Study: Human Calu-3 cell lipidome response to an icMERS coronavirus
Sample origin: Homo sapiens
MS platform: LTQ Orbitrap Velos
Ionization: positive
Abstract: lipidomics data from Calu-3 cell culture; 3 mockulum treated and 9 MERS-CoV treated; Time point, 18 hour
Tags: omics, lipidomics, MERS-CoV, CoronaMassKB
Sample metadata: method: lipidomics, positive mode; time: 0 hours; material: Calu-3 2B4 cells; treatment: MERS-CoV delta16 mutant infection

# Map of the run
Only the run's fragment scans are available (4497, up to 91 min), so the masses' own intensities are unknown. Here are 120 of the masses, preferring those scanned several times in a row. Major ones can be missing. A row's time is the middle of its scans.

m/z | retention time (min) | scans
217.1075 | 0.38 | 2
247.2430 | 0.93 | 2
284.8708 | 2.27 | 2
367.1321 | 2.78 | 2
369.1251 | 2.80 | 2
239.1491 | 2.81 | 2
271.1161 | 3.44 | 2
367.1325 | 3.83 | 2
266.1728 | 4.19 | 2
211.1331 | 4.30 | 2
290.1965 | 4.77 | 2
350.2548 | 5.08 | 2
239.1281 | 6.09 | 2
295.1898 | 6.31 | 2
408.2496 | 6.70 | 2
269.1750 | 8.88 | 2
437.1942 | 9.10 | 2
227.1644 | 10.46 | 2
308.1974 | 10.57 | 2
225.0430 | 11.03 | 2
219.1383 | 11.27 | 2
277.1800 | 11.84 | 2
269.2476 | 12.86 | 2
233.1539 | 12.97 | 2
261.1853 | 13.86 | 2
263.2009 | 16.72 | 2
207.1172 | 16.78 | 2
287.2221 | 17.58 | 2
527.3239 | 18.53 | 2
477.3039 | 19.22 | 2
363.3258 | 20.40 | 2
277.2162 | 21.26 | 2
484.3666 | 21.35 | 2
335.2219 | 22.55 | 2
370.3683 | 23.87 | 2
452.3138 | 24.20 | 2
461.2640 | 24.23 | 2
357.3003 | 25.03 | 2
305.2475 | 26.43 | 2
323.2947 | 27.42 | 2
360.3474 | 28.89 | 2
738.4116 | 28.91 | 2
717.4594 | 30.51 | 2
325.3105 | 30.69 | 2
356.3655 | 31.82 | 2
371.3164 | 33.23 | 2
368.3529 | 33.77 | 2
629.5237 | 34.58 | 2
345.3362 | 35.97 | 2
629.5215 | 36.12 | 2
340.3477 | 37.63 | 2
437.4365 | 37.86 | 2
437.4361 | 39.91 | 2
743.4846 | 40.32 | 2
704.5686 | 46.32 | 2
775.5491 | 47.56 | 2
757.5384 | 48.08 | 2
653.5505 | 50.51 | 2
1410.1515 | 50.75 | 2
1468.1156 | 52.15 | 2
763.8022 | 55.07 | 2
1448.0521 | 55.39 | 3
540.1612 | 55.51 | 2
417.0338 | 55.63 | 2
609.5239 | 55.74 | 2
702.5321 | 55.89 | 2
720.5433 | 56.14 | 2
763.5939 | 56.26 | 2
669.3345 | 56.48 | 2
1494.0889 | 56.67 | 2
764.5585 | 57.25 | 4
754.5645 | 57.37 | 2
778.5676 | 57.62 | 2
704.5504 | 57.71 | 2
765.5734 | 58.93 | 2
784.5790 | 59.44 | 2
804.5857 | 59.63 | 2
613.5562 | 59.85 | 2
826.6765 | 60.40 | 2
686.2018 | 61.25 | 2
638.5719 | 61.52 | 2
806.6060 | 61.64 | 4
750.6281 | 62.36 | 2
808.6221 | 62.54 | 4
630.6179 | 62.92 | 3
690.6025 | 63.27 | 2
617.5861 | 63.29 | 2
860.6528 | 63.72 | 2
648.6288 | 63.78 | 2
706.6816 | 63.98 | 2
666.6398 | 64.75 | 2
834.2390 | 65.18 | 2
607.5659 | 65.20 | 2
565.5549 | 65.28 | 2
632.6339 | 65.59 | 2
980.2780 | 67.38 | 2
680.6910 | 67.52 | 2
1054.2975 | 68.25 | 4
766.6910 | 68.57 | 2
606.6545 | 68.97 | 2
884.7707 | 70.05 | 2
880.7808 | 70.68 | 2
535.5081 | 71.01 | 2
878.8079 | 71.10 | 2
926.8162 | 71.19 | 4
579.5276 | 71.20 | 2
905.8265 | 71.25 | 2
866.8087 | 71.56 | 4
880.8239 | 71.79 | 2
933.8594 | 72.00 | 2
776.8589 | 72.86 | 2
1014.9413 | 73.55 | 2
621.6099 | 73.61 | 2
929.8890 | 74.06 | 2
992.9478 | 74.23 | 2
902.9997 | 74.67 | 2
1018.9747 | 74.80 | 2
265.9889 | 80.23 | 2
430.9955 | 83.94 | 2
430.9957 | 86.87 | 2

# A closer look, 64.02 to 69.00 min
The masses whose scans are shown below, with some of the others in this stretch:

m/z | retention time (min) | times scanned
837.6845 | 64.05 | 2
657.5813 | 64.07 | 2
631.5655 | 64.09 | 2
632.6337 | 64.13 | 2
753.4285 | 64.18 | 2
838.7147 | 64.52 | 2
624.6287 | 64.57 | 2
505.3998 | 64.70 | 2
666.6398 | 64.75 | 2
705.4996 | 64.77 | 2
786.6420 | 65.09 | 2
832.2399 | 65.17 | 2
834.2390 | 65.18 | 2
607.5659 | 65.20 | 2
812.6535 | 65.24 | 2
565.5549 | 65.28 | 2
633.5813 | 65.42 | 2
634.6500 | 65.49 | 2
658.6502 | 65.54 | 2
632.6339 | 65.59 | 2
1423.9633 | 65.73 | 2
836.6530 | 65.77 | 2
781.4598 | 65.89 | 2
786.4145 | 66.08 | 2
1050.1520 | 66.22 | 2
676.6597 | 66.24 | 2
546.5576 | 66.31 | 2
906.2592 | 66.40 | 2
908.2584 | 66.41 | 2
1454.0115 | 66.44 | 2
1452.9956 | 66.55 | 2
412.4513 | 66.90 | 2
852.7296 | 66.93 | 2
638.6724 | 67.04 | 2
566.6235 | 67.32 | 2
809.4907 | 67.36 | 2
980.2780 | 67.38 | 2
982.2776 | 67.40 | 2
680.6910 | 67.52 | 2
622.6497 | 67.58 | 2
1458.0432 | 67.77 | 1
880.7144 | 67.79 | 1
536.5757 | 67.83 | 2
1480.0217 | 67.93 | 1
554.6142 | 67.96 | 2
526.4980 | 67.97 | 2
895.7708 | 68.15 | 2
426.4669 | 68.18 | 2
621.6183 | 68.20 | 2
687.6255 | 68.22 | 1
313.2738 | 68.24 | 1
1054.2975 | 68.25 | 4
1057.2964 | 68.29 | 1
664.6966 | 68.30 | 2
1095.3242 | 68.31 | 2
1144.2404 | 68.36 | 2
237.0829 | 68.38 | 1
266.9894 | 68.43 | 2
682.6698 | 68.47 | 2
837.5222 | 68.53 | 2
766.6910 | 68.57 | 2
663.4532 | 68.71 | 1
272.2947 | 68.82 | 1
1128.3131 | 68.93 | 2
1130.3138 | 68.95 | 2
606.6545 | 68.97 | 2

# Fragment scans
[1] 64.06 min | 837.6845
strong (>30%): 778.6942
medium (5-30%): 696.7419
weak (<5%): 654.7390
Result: Composition C47H95N2NaO6P+; not identified further. This scan alone may not settle the call.

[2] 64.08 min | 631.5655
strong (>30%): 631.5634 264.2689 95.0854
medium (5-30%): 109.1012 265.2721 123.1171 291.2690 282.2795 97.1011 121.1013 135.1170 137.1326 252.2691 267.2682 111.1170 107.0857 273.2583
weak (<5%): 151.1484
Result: Fragments with one fitting formula: 123.1171 C9H15+, 121.1013 C9H13+, 109.1012 C8H13+, 97.1011 C7H13+, 95.0854 C7H11+. No formula scored well. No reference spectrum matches.

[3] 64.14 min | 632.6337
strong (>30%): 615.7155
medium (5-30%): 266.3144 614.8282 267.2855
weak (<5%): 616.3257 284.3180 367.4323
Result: Composition C42H82NO2+; not identified further. This scan alone may not settle the call. Some main peaks are unassigned, so the spectrum may be mixed.

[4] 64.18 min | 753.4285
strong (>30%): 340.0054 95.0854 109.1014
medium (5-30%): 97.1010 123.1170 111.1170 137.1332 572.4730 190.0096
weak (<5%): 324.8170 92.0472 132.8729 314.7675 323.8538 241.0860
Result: Fragments with one fitting formula: 123.1170 C9H15+, 111.1170 C8H15+, 109.1014 C8H13+, 97.1010 C7H13+, 95.0854 C7H11+. No formula scored well. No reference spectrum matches.

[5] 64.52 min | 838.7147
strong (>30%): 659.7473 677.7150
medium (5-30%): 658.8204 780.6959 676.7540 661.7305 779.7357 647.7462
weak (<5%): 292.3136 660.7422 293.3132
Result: Composition C50H96NO8+; not identified further. This scan alone may not settle the call.

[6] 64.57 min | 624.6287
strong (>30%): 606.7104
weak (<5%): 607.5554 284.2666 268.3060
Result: Composition C40H82NO3+; not identified further. This scan alone may not settle the call. Some main peaks are unassigned, so the spectrum may be mixed.

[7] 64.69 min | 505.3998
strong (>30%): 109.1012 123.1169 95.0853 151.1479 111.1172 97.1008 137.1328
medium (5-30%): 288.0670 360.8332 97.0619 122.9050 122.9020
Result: Best ion formula, uncertain: C30H53N2O4+. This scan alone may not settle the call.

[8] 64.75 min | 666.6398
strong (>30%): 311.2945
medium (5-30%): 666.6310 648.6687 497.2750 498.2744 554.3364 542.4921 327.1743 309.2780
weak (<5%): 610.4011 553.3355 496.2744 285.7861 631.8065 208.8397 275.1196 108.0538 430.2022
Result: Assigned ions: 311.2945 C20H39O2+, 309.2780 C20H37O2+. Best ion formula, uncertain: C42H84NO4+.
Possible structures for C42H84NO4 [M]+ (probability): dimethylbis[2-(octadecanoyloxy)ethyl]azanium, CCCCCCCCCCCCCCCCCC(=O)OCC[N+](C)(C)CCOC(=O)CCCCCCCCCCCCCCCCC (0.36); other (0.64)

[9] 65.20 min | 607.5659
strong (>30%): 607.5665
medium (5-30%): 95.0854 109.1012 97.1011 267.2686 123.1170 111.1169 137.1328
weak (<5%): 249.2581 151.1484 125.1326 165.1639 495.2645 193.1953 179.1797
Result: Assigned product ions: 267.2686 C18H35O+, 109.1012 C8H13+, 97.1011 C7H13+, 95.0854 C7H11+. Composition C39H75O4+; not identified further.

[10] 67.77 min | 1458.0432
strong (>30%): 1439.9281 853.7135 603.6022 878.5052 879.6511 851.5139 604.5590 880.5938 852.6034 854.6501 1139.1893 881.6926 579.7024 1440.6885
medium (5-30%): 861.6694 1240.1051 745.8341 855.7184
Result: Best ion formula, uncertain: C81H151O17P2+. Another ion of the same compound would help confirm this. Some main peaks are unassigned, so the spectrum may be mixed.

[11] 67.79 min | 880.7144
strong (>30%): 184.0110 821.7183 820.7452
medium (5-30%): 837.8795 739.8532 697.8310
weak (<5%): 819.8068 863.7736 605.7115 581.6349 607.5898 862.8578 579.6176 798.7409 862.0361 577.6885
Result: Composition C50H100NNaO7P+; not identified further. Another ion of the same compound would help confirm this.

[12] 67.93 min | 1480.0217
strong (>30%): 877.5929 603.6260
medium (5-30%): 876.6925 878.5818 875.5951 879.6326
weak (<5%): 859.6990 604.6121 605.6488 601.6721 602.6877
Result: Best ion formula, uncertain: C81H150NaO17P2+. This scan alone may not settle the call. Some main peaks are unassigned, so the spectrum may be mixed.

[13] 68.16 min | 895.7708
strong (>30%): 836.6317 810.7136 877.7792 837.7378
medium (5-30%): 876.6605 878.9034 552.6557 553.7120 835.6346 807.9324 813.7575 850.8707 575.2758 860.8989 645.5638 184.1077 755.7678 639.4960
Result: Best ion formula, uncertain: C53H103N2O8+. Another ion of the same compound would help confirm this.

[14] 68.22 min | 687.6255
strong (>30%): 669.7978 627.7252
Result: Best ion formula, uncertain: C43H84NaO4+. Another ion of the same compound would help confirm this.

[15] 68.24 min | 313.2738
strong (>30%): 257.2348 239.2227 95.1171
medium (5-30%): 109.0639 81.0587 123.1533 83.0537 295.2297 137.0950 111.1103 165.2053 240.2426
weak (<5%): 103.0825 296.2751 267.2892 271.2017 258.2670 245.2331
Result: Best ion formula, uncertain: C19H37O3+. This scan alone may not settle the call. Some main peaks are unassigned, so the spectrum may be mixed.

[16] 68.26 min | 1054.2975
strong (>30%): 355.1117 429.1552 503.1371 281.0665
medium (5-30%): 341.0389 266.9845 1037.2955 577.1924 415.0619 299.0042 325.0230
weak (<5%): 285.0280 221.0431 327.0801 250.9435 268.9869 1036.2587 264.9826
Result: Likely siloxane background ion. This scan alone may not settle the call.

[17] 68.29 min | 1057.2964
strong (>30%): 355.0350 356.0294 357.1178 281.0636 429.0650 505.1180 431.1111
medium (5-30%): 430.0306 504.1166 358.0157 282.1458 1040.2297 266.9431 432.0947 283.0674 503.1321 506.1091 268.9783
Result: Likely siloxane background ion. This scan alone may not settle the call.

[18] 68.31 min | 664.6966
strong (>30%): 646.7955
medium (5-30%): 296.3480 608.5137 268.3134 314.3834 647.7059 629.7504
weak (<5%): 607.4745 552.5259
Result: Composition C44H90NO2+; not identified further. This scan alone may not settle the call. Some main peaks are unassigned, so the spectrum may be mixed.

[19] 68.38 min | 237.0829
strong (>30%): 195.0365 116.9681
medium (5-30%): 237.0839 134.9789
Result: Likely inorganic or metal-containing ion.

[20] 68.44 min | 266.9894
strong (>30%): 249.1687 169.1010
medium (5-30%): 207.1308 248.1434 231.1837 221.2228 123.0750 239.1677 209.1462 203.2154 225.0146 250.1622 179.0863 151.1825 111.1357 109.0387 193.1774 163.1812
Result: Likely inorganic or metal-containing ion. This scan alone may not settle the call.

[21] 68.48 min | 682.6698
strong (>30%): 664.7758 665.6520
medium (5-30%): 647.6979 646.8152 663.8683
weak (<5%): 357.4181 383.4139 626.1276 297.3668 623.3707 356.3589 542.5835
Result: Best ion formula, uncertain: C43H88NO4+.

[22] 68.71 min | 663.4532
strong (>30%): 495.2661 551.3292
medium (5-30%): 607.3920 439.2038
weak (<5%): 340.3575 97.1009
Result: Losses from the precursor: C4H8 to 607.3920. Likely Tris(2,4-di-tert-butylphenyl)phosphate, CC(C)(C)c1ccc(OP(=O)(Oc2ccc(C(C)(C)C)cc2C(C)(C)C)Oc2ccc(C(C)(C)C)cc2C(C)(C)C)c(C(C)(C)C)c1 or a close isomer (C42H63O4P, [M+H]+).
Possible structures for C42H63O4P [M+H]+ (probability): Tris(2,4-di-tert-butylphenyl)phosphate, CC(C)(C)c1ccc(OP(=O)(Oc2ccc(C(C)(C)C)cc2C(C)(C)C)Oc2ccc(C(C)(C)C)cc2C(C)(C)C)c(C(C)(C)C)c1 (0.40); tris(3,5-ditert-butylphenyl) phosphate, CC(C)(C)c1cc(OP(=O)(Oc2cc(C(C)(C)C)cc(C(C)(C)C)c2)Oc2cc(C(C)(C)C)cc(C(C)(C)C)c2)cc(C(C)(C)C)c1 (0.04); other (0.56)

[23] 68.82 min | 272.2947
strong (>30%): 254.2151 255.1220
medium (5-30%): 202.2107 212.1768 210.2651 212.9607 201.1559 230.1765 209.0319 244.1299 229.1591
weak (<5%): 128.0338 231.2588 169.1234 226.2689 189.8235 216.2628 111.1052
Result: Best ion formula, uncertain: C17H38NO+. This scan alone may not settle the call. Some main peaks are unassigned, so the spectrum may be mixed.

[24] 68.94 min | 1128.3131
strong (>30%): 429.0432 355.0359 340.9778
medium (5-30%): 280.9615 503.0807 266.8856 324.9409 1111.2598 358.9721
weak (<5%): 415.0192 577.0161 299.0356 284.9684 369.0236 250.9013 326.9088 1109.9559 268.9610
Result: Likely siloxane background ion. This scan alone may not settle the call.

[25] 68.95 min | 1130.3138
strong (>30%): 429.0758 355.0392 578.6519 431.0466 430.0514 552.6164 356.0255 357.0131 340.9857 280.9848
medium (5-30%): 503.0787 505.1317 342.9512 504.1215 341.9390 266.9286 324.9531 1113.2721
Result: Likely siloxane background ion. This scan alone may not settle the call.

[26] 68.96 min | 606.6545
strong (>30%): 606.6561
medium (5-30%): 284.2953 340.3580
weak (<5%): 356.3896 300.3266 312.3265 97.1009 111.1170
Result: Best ion formula, uncertain: C41H84NO+.
Possible structures for C41H83NO [M+H]+ (probability): CCCCCCCCCCCCCCCCCCCCCC(=O)NCCCCCCCCCCCCCCCCCCC (in silico) (0.07); CCCCCCCCCCCCCCCCCCCCCCCNC(=O)CCCCCCCCCCCCCCCCC (in silico) (0.05); other (0.88)

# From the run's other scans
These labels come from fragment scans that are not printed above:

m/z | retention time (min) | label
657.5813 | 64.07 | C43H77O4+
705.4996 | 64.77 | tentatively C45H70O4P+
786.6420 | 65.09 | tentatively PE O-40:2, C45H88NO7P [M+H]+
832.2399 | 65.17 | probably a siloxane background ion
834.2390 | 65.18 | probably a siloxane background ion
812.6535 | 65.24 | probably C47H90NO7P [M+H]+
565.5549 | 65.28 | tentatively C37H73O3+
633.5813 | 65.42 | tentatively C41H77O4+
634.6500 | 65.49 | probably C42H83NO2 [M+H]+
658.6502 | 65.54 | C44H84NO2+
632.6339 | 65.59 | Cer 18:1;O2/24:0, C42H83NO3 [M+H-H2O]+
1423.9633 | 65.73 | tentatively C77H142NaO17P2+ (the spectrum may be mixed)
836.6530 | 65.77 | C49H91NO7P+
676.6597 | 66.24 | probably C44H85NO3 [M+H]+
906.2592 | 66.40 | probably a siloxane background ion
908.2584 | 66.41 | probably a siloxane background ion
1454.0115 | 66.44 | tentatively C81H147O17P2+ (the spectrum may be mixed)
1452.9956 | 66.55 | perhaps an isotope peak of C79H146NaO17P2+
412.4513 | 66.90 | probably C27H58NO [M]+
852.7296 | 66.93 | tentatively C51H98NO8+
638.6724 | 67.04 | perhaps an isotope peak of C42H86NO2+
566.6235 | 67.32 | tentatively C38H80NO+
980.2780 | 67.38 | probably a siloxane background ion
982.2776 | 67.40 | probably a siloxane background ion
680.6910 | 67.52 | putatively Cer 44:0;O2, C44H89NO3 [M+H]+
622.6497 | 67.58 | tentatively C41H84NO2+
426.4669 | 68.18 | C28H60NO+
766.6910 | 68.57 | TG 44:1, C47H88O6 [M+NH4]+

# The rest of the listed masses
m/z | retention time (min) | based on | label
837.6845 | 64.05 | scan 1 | probably C47H95N2NaO6P+
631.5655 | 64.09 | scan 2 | unknown
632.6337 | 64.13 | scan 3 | probably C42H82NO2+ (the spectrum may be mixed)
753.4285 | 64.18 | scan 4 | unknown
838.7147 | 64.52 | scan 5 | probably C50H96NO8+
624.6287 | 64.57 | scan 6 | probably C40H82NO3+ (the spectrum may be mixed)
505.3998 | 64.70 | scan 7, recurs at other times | tentatively C30H53N2O4+ (perhaps background, or a peak's tail)
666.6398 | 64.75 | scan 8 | tentatively C42H84NO4+
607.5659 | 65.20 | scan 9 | C39H75O4+
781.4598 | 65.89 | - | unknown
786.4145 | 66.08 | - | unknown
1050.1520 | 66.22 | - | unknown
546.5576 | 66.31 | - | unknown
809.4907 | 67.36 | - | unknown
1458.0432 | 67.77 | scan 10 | tentatively C81H151O17P2+ (the spectrum may be mixed)
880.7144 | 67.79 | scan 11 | probably C50H100NNaO7P+
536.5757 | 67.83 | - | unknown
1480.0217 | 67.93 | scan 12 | tentatively C81H150NaO17P2+ (the spectrum may be mixed)
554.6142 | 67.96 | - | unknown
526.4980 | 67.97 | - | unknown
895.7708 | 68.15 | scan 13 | tentatively C53H103N2O8+
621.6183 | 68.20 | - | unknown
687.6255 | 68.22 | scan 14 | tentatively C43H84NaO4+
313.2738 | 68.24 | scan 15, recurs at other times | tentatively C19H37O3+ (the spectrum may be mixed) (perhaps background, or a peak's tail)
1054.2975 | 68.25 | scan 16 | probably a siloxane background ion
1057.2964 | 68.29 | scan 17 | probably a siloxane background ion
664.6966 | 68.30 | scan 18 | probably C44H90NO2+ (the spectrum may be mixed)
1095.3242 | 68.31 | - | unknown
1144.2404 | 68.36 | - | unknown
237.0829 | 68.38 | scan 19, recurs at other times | probably an inorganic or metal-containing ion (perhaps background, or a peak's tail)
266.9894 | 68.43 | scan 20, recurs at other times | probably an inorganic or metal-containing ion (perhaps background, or a peak's tail)
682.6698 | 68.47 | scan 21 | tentatively C43H88NO4+
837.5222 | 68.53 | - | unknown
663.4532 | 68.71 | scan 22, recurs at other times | likely Tris(2,4-di-tert-butylphenyl)phosphate or an isomer, C42H63O4P [M+H]+, usually a lab contaminant (perhaps background, or a peak's tail)
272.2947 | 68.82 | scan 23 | tentatively C17H38NO+ (the spectrum may be mixed)
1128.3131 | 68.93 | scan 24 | probably a siloxane background ion
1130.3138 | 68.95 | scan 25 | probably a siloxane background ion
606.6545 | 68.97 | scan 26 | tentatively C41H84NO+